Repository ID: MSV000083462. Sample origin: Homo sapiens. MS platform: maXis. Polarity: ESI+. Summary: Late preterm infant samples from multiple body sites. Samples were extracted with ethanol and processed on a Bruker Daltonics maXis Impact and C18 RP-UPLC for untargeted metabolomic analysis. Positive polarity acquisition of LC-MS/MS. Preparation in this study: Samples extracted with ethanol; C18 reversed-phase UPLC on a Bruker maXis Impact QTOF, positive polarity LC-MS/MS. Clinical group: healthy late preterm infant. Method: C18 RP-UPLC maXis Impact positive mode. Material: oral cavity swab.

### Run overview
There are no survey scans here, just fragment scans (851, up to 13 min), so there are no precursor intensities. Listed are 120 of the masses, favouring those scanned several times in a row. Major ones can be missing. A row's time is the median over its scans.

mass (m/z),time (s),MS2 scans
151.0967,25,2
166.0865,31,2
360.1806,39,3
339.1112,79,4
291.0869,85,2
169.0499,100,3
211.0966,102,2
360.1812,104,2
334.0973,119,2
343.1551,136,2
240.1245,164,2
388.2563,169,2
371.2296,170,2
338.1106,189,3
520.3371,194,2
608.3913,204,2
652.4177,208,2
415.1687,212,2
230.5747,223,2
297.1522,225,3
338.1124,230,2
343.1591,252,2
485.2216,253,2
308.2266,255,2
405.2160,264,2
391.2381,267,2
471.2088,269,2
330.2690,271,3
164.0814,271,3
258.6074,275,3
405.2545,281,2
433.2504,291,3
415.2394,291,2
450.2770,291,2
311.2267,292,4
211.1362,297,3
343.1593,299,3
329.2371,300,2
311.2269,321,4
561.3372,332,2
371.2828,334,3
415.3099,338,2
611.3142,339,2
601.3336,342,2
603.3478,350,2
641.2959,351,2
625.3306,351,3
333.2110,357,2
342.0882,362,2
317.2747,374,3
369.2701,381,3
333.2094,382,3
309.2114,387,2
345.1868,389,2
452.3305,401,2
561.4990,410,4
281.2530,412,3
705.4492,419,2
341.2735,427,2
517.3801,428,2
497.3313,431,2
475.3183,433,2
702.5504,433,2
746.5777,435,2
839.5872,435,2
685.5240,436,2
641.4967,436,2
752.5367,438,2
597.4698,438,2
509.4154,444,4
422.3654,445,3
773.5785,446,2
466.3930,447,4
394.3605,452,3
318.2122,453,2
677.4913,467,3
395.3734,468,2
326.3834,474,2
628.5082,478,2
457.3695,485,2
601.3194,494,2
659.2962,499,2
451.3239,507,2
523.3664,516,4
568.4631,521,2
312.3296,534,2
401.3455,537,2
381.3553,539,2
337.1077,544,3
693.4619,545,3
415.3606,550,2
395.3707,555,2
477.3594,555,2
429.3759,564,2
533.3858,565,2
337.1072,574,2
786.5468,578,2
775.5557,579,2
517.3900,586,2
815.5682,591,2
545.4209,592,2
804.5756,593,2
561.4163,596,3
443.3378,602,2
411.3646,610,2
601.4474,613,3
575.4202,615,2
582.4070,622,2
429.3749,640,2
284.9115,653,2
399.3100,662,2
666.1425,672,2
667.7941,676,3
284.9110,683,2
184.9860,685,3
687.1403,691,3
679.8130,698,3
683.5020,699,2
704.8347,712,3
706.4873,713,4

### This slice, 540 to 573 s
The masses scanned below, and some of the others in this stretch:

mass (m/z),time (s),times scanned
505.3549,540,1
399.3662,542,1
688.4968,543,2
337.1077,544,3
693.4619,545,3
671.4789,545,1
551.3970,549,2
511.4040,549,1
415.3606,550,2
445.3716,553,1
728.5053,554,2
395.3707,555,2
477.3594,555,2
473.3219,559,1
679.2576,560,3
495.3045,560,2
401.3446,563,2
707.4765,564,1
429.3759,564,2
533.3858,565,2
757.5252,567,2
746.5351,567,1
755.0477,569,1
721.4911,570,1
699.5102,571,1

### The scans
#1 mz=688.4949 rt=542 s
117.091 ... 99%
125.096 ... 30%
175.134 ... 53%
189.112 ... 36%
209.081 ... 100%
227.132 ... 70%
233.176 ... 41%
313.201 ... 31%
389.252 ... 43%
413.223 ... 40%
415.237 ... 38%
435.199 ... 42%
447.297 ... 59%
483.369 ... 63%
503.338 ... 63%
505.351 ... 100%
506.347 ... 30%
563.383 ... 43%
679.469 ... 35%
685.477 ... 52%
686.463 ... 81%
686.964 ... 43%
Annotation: Best ion formula, uncertain: C37H70NO10+. This ion alone may not settle the call.
Assigned peaks:
563.383 C29H55O10+
483.369 C28H51O6+
447.297 C23H43O8+
415.237 C21H35O8+
389.252 C20H37O7+
313.201 C17H29O5+
233.176 C12H25O4+
209.081 C11H13O4+
189.112 C9H17O4+
175.134 C9H19O3+
125.096 C8H13O+
117.091 C6H13O2+

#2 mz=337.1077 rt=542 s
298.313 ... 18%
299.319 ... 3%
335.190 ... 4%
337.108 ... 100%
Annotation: Best ion formula, uncertain: C18H18NaO5+. A better scan would help confirm this.

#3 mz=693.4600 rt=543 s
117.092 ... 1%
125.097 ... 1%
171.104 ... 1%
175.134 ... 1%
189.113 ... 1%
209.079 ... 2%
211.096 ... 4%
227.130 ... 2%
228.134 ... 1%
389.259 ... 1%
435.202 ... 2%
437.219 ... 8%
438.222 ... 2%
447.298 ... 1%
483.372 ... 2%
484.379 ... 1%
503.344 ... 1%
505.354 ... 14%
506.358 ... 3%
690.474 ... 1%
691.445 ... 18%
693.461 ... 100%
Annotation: Ion formula C37H66NaO10+; adduct and structure open. A better scan would help confirm this.
Assigned peaks:
693.461 precursor
437.219 C21H34NaO8+
435.202 C21H32NaO8+
227.130 C12H19O4+
209.079 C9H14NaO4+
189.113 C9H17O4+
117.092 C6H13O2+

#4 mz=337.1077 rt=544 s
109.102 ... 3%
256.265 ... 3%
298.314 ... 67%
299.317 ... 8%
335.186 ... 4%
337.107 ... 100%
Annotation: Best ion formula, uncertain: C18H18NaO5+. A better scan would help confirm this.

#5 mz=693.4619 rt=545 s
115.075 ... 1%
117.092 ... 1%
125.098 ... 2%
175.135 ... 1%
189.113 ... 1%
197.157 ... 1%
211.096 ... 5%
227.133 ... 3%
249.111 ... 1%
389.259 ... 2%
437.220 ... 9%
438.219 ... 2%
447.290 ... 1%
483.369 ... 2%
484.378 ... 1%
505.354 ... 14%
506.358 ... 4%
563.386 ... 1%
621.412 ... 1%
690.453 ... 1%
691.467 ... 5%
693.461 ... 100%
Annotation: Best ion formula, uncertain: C37H66NaO10+.
Assigned peaks:
693.461 precursor
563.386 C29H55O10+
447.290 C21H44NaO8+
437.220 C21H34NaO8+
389.259 C20H37O7+
197.157 C12H21O2+
189.113 C9H17O4+
175.135 C9H19O3+
125.098 C8H13O+
117.092 C6H13O2+
115.075 C6H11O2+

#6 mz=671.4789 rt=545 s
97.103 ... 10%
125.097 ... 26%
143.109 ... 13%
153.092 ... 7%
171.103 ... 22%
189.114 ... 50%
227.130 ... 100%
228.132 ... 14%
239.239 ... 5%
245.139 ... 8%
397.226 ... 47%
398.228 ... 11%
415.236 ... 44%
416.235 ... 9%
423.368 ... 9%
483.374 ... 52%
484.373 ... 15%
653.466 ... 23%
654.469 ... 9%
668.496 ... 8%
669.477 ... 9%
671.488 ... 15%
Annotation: Best ion formula, uncertain: C37H67O10+.
Assigned peaks:
653.466 C37H65O9+
483.374 C28H51O6+
415.236 C21H35O8+
397.226 C21H33O7+
245.139 C12H21O5+
239.239 C16H31O+
227.130 C12H19O4+
189.114 C9H17O4+
171.103 C9H15O3+
153.092 C9H13O2+
143.109 C8H15O2+
125.097 C8H13O+
97.103 C7H13+

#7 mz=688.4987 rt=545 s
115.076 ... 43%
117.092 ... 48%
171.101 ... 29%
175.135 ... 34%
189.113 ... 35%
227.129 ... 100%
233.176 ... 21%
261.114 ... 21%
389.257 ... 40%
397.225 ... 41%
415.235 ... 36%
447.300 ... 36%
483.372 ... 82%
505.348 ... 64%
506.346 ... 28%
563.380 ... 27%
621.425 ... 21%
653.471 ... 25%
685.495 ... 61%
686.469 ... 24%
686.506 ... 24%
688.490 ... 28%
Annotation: Best ion formula, uncertain: C37H70NO10+. This ion alone may not settle the call.
Assigned peaks:
653.471 C37H65O9+
563.380 C29H55O10+
483.372 C28H51O6+
447.300 C23H43O8+
415.235 C21H35O8+
389.257 C20H37O7+
261.114 C15H17O4+
233.176 C12H25O4+
227.129 C12H19O4+
189.113 C9H17O4+
175.135 C9H19O3+
171.101 C9H15O3+
117.092 C6H13O2+
115.076 C6H11O2+

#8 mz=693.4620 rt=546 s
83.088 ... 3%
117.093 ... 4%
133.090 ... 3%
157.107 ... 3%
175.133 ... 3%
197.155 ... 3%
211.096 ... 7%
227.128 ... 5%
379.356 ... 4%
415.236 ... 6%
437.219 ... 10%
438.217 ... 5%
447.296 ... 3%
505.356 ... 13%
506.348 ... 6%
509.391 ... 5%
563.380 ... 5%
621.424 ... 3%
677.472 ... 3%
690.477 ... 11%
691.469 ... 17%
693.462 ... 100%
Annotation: Ion formula C37H66NaO10+; adduct and structure open. A better scan would help confirm this.
Assigned peaks:
693.462 precursor
509.391 C30H53O6+
437.219 C21H34NaO8+
197.155 C12H21O2+
175.133 C9H19O3+
117.093 C6H13O2+
83.088 C6H11+

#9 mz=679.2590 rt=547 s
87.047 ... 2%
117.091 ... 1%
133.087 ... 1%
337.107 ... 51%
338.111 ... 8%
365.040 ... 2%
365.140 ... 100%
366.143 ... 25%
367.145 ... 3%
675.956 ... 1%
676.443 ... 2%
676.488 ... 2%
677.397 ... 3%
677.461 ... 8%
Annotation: Ranked ion formulas (unconfirmed): C31H44NaO15+ 0.11.

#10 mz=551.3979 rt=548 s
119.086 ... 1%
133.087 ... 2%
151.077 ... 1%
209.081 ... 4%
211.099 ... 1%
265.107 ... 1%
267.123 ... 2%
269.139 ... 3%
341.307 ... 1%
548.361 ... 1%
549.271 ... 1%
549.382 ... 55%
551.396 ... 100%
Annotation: Best ion formula, uncertain: C30H56NaO7+.

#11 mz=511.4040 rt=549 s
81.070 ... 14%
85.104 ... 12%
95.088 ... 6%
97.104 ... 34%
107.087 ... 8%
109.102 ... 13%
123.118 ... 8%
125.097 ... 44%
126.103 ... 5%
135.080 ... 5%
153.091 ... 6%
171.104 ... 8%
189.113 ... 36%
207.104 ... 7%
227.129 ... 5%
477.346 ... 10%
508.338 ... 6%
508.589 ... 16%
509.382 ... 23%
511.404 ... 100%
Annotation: Low-mass fragments fit 123.118 C9H15+, 109.102 C8H13+, 107.087 C8H11+, 95.088 C7H11+.

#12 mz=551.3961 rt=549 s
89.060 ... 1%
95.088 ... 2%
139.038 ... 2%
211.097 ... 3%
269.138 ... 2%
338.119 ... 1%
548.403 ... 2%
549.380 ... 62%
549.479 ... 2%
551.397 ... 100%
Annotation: Best ion formula, uncertain: C30H56NaO7+.

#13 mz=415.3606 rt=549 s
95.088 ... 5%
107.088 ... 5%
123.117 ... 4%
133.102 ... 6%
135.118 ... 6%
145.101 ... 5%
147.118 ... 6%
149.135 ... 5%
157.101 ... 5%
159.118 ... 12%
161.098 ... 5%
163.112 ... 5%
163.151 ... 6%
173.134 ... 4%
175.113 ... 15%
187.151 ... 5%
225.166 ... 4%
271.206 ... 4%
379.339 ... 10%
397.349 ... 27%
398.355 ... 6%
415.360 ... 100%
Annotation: Ion formula C28H47O2+; adduct and structure open. A better scan would help confirm this.
Assigned peaks:
415.360 precursor
397.349 C28H45O+
379.339 C28H43+
271.206 C19H27O+
225.166 C17H21+
187.151 C14H19+
175.113 C12H15O+
173.134 C13H17+
163.112 C11H15O+
161.098 C11H13O+
159.118 C12H15+
157.101 C12H13+
149.135 C11H17+
147.118 C11H15+
145.101 C11H13+
135.118 C10H15+
133.102 C10H13+
123.117 C9H15+
107.088 C8H11+
95.088 C7H11+
Structure candidates for C28H46O2 [M+H]+, most likely first:
CC(C)C(C)C(O)CC(C)C1CCC2C3=CC=C4CC(O)CCC4(C)C3CCC21C 0.08
CC(C)=C(C)CCC(C)C1C(O)CC2C3CC=C4CC(O)CCC4(C)C3CCC21C 0.04
5alpha-ergosta-7,22-diene-3beta,5-diol, CC(C)C(C)C=CC(C)C1CCC2C3=CCC4(O)CC(O)CCC4(C)C3CCC21C 0.03
none of these 0.85

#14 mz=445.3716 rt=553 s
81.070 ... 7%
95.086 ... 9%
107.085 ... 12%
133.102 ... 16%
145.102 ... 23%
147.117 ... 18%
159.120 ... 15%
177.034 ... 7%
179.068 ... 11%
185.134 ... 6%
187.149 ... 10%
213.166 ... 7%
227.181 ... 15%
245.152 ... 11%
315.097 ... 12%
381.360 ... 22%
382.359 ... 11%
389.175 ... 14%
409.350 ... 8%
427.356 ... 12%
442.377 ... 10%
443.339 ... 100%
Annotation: Best ion formula, uncertain: C29H49O3+. Some main peaks are unassigned, so the spectrum may be mixed.

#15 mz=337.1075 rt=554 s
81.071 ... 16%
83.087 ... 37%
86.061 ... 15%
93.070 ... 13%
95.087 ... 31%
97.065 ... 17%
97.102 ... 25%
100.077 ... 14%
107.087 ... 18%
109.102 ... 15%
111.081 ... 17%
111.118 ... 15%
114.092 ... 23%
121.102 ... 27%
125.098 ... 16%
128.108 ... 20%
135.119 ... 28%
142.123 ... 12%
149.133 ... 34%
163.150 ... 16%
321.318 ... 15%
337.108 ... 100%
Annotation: Best ion formula, uncertain: C18H18NaO5+. A better scan would help confirm this.

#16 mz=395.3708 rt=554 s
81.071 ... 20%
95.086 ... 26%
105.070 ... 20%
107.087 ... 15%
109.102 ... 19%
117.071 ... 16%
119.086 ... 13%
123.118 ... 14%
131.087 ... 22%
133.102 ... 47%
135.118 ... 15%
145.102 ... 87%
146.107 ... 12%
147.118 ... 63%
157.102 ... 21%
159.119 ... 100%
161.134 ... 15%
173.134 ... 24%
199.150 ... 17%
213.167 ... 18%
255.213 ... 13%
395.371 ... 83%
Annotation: Best ion formula, uncertain: C29H47+.
Assigned peaks:
395.371 precursor
255.213 C19H27+
213.167 C16H21+
199.150 C15H19+
173.134 C13H17+
161.134 C12H17+
159.119 C12H15+
157.102 C12H13+
147.118 C11H15+
145.102 C11H13+
135.118 C10H15+
133.102 C10H13+
131.087 C10H11+
123.118 C9H15+
119.086 C9H11+
117.071 C9H9+
109.102 C8H13+
107.087 C8H11+
105.070 C8H9+
95.086 C7H11+
81.071 C6H9+
Structure candidates, most likely first:
Ikshusterol, CCC(CCC(C)C1CCC2C3C(O)C=C4CC(O)CCC4(C)C3CCC12C)C(C)C as [M+H-2H2O]+ 0.19
Stigmast-4-ene-3,6-diol, CCC(CCC(C)C1CCC2C3CC(O)C4=CC(O)CCC4(C)C3CCC12C)C(C)C as [M+H-2H2O]+ 0.04
CCC(CCC(C)C1CCC2C3C=CC4=CC=CCC4(C)C3CCC12C)C(C)C as [M+H]+ 0.04
none of these 0.73

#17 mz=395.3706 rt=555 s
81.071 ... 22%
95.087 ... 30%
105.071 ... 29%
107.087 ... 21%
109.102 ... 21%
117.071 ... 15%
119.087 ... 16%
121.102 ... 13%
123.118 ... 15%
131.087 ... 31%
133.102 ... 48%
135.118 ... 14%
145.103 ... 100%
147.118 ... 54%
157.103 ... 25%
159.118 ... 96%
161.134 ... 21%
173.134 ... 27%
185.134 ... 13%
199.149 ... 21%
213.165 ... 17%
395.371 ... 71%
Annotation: C29H47+; most likely C29H50O2 as [M+H-2H2O]+. No structure assigned. Class: Steroids and steroid derivatives.
Assigned peaks:
395.371 precursor
213.165 C16H21+
199.149 C15H19+
185.134 C14H17+
173.134 C13H17+
161.134 C12H17+
159.118 C12H15+
157.103 C12H13+
147.118 C11H15+
145.103 C11H13+
135.118 C10H15+
133.102 C10H13+
131.087 C10H11+
123.118 C9H15+
121.102 C9H13+
119.087 C9H11+
117.071 C9H9+
109.102 C8H13+
107.087 C8H11+
105.071 C8H9+
95.087 C7H11+
81.071 C6H9+

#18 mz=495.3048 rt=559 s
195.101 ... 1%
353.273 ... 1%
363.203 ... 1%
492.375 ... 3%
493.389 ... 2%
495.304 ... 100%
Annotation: Ion formula C29H45NaO3P+; adduct and structure open. This ion alone may not settle the call.

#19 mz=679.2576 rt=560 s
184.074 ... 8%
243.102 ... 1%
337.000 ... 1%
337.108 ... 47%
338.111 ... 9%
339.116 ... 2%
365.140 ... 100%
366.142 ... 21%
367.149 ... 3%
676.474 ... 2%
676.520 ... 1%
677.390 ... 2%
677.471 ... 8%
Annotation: Ranked ion formulas (unconfirmed): C40H39O10+ 0.12.

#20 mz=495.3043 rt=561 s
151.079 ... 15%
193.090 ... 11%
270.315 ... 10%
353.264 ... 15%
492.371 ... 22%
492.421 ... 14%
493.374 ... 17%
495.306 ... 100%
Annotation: Ion formula C29H45NaO3P+; adduct and structure open. This ion alone may not settle the call.

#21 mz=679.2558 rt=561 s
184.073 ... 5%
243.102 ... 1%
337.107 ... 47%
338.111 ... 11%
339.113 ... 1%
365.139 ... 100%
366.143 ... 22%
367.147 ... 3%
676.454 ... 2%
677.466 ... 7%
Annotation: Ranked ion formulas (unconfirmed): C40H39O10+ 0.14.

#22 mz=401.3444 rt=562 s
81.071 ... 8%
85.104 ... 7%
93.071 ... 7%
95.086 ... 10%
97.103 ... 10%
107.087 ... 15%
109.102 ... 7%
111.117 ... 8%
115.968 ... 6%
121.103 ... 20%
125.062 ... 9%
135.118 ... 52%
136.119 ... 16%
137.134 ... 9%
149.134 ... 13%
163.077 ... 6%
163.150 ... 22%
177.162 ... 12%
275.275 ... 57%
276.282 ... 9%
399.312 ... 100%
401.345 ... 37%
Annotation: Low-mass fragments fit 163.150 C12H19+, 137.134 C10H17+, 125.062 C7H9O2+, 121.103 C9H13+, 111.117 C8H15+, 107.087 C8H11+, 97.103 C7H13+, 93.071 C7H9+, 81.071 C6H9+.

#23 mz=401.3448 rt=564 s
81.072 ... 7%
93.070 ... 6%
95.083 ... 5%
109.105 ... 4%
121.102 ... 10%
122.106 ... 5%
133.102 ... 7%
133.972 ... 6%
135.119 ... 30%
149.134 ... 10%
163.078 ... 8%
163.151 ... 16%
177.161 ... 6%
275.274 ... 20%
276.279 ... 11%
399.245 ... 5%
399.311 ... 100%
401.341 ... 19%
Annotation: Low-mass fragments fit 163.151 C12H19+, 149.134 C11H17+, 135.119 C10H15+.

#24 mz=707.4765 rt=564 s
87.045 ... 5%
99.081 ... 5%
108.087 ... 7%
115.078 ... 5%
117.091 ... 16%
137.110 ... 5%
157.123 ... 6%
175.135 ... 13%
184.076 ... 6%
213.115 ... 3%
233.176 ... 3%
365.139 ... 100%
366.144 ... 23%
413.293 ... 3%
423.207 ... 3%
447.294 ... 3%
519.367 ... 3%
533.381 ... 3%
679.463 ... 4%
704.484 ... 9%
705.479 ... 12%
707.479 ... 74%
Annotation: Low-mass fragments fit 137.110 C8H13N2+, 87.045 C4H7O2+.

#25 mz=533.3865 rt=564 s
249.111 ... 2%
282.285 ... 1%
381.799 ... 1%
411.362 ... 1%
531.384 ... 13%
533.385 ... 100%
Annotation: Best ion formula, uncertain: C30H54NaO6+. This ion alone may not settle the call.

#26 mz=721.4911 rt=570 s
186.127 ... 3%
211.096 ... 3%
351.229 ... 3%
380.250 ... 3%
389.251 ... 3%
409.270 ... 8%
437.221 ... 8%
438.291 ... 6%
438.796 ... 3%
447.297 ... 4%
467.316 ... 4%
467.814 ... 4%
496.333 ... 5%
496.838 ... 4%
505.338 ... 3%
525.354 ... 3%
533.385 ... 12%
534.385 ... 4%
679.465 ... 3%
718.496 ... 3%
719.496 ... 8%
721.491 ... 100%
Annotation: C39H70NaO10+; most likely C39H70O10 as [M+Na]+. No structure assigned. This ion alone may not settle the call.
Assigned peaks:
721.491 precursor
437.221 C21H34NaO8+

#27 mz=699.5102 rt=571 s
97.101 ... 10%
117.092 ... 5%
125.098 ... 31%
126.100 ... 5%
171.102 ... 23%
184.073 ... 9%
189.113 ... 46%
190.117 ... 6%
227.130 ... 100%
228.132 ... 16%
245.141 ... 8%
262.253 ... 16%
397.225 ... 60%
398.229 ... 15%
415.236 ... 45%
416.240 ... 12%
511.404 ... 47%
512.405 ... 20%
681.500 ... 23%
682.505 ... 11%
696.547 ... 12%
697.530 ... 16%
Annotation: Comes out with scan 26, and together they fit one molecule, C39H70O10, as [M+Na]+ there and [M+H]+ here. So this ion is probably C39H71O10+.
Assigned peaks:
681.500 C39H69O9+
511.404 C30H55O6+
415.236 C21H35O8+
397.225 C21H33O7+
245.141 C12H21O5+
227.130 C12H19O4+
189.113 C9H17O4+
171.102 C9H15O3+
125.098 C8H13O+
117.092 C6H13O2+
97.101 C7H13+

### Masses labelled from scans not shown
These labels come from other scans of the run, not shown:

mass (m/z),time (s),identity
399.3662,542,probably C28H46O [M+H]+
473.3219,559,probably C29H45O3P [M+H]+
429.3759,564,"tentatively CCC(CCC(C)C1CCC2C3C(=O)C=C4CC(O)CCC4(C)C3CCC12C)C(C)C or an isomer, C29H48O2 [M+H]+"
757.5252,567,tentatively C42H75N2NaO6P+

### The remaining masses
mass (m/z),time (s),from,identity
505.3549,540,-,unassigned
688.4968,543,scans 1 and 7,tentatively C37H70NO10+
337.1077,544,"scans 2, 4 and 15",tentatively C18H18NaO5+
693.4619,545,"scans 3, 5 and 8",probably C37H66NaO10+
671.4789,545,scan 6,tentatively C37H67O10+
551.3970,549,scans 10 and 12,tentatively C30H56NaO7+
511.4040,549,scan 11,unassigned
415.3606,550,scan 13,probably C28H47O2+
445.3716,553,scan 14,tentatively C29H49O3+ (the spectrum may be mixed)
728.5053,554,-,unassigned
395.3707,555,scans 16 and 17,probably C29H50O2 [M+H-2H2O]+
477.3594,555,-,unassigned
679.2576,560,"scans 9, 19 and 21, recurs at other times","unassigned (perhaps background, or a peak's tail)"
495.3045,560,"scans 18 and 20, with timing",probably [M+Na]+ of the molecule that gives 473.3219 (C29H45O3P)
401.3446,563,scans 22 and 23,unassigned
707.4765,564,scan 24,unassigned
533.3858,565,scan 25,tentatively C30H54NaO6+
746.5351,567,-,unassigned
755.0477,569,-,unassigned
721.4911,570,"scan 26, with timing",probably [M+Na]+ of the molecule that gives 699.5102 (C39H70O10)
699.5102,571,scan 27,probably C39H70O10 [M+H]+

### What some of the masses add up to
- At 559 s, 2 masses probably come from one molecule, C29H45O3P: 473.3219 [M+H]+ and 495.3045 [M+Na]+.
- At 571 s, 2 masses probably come from one molecule, C39H70O10: 699.5102 [M+H]+ and 721.4911 [M+Na]+.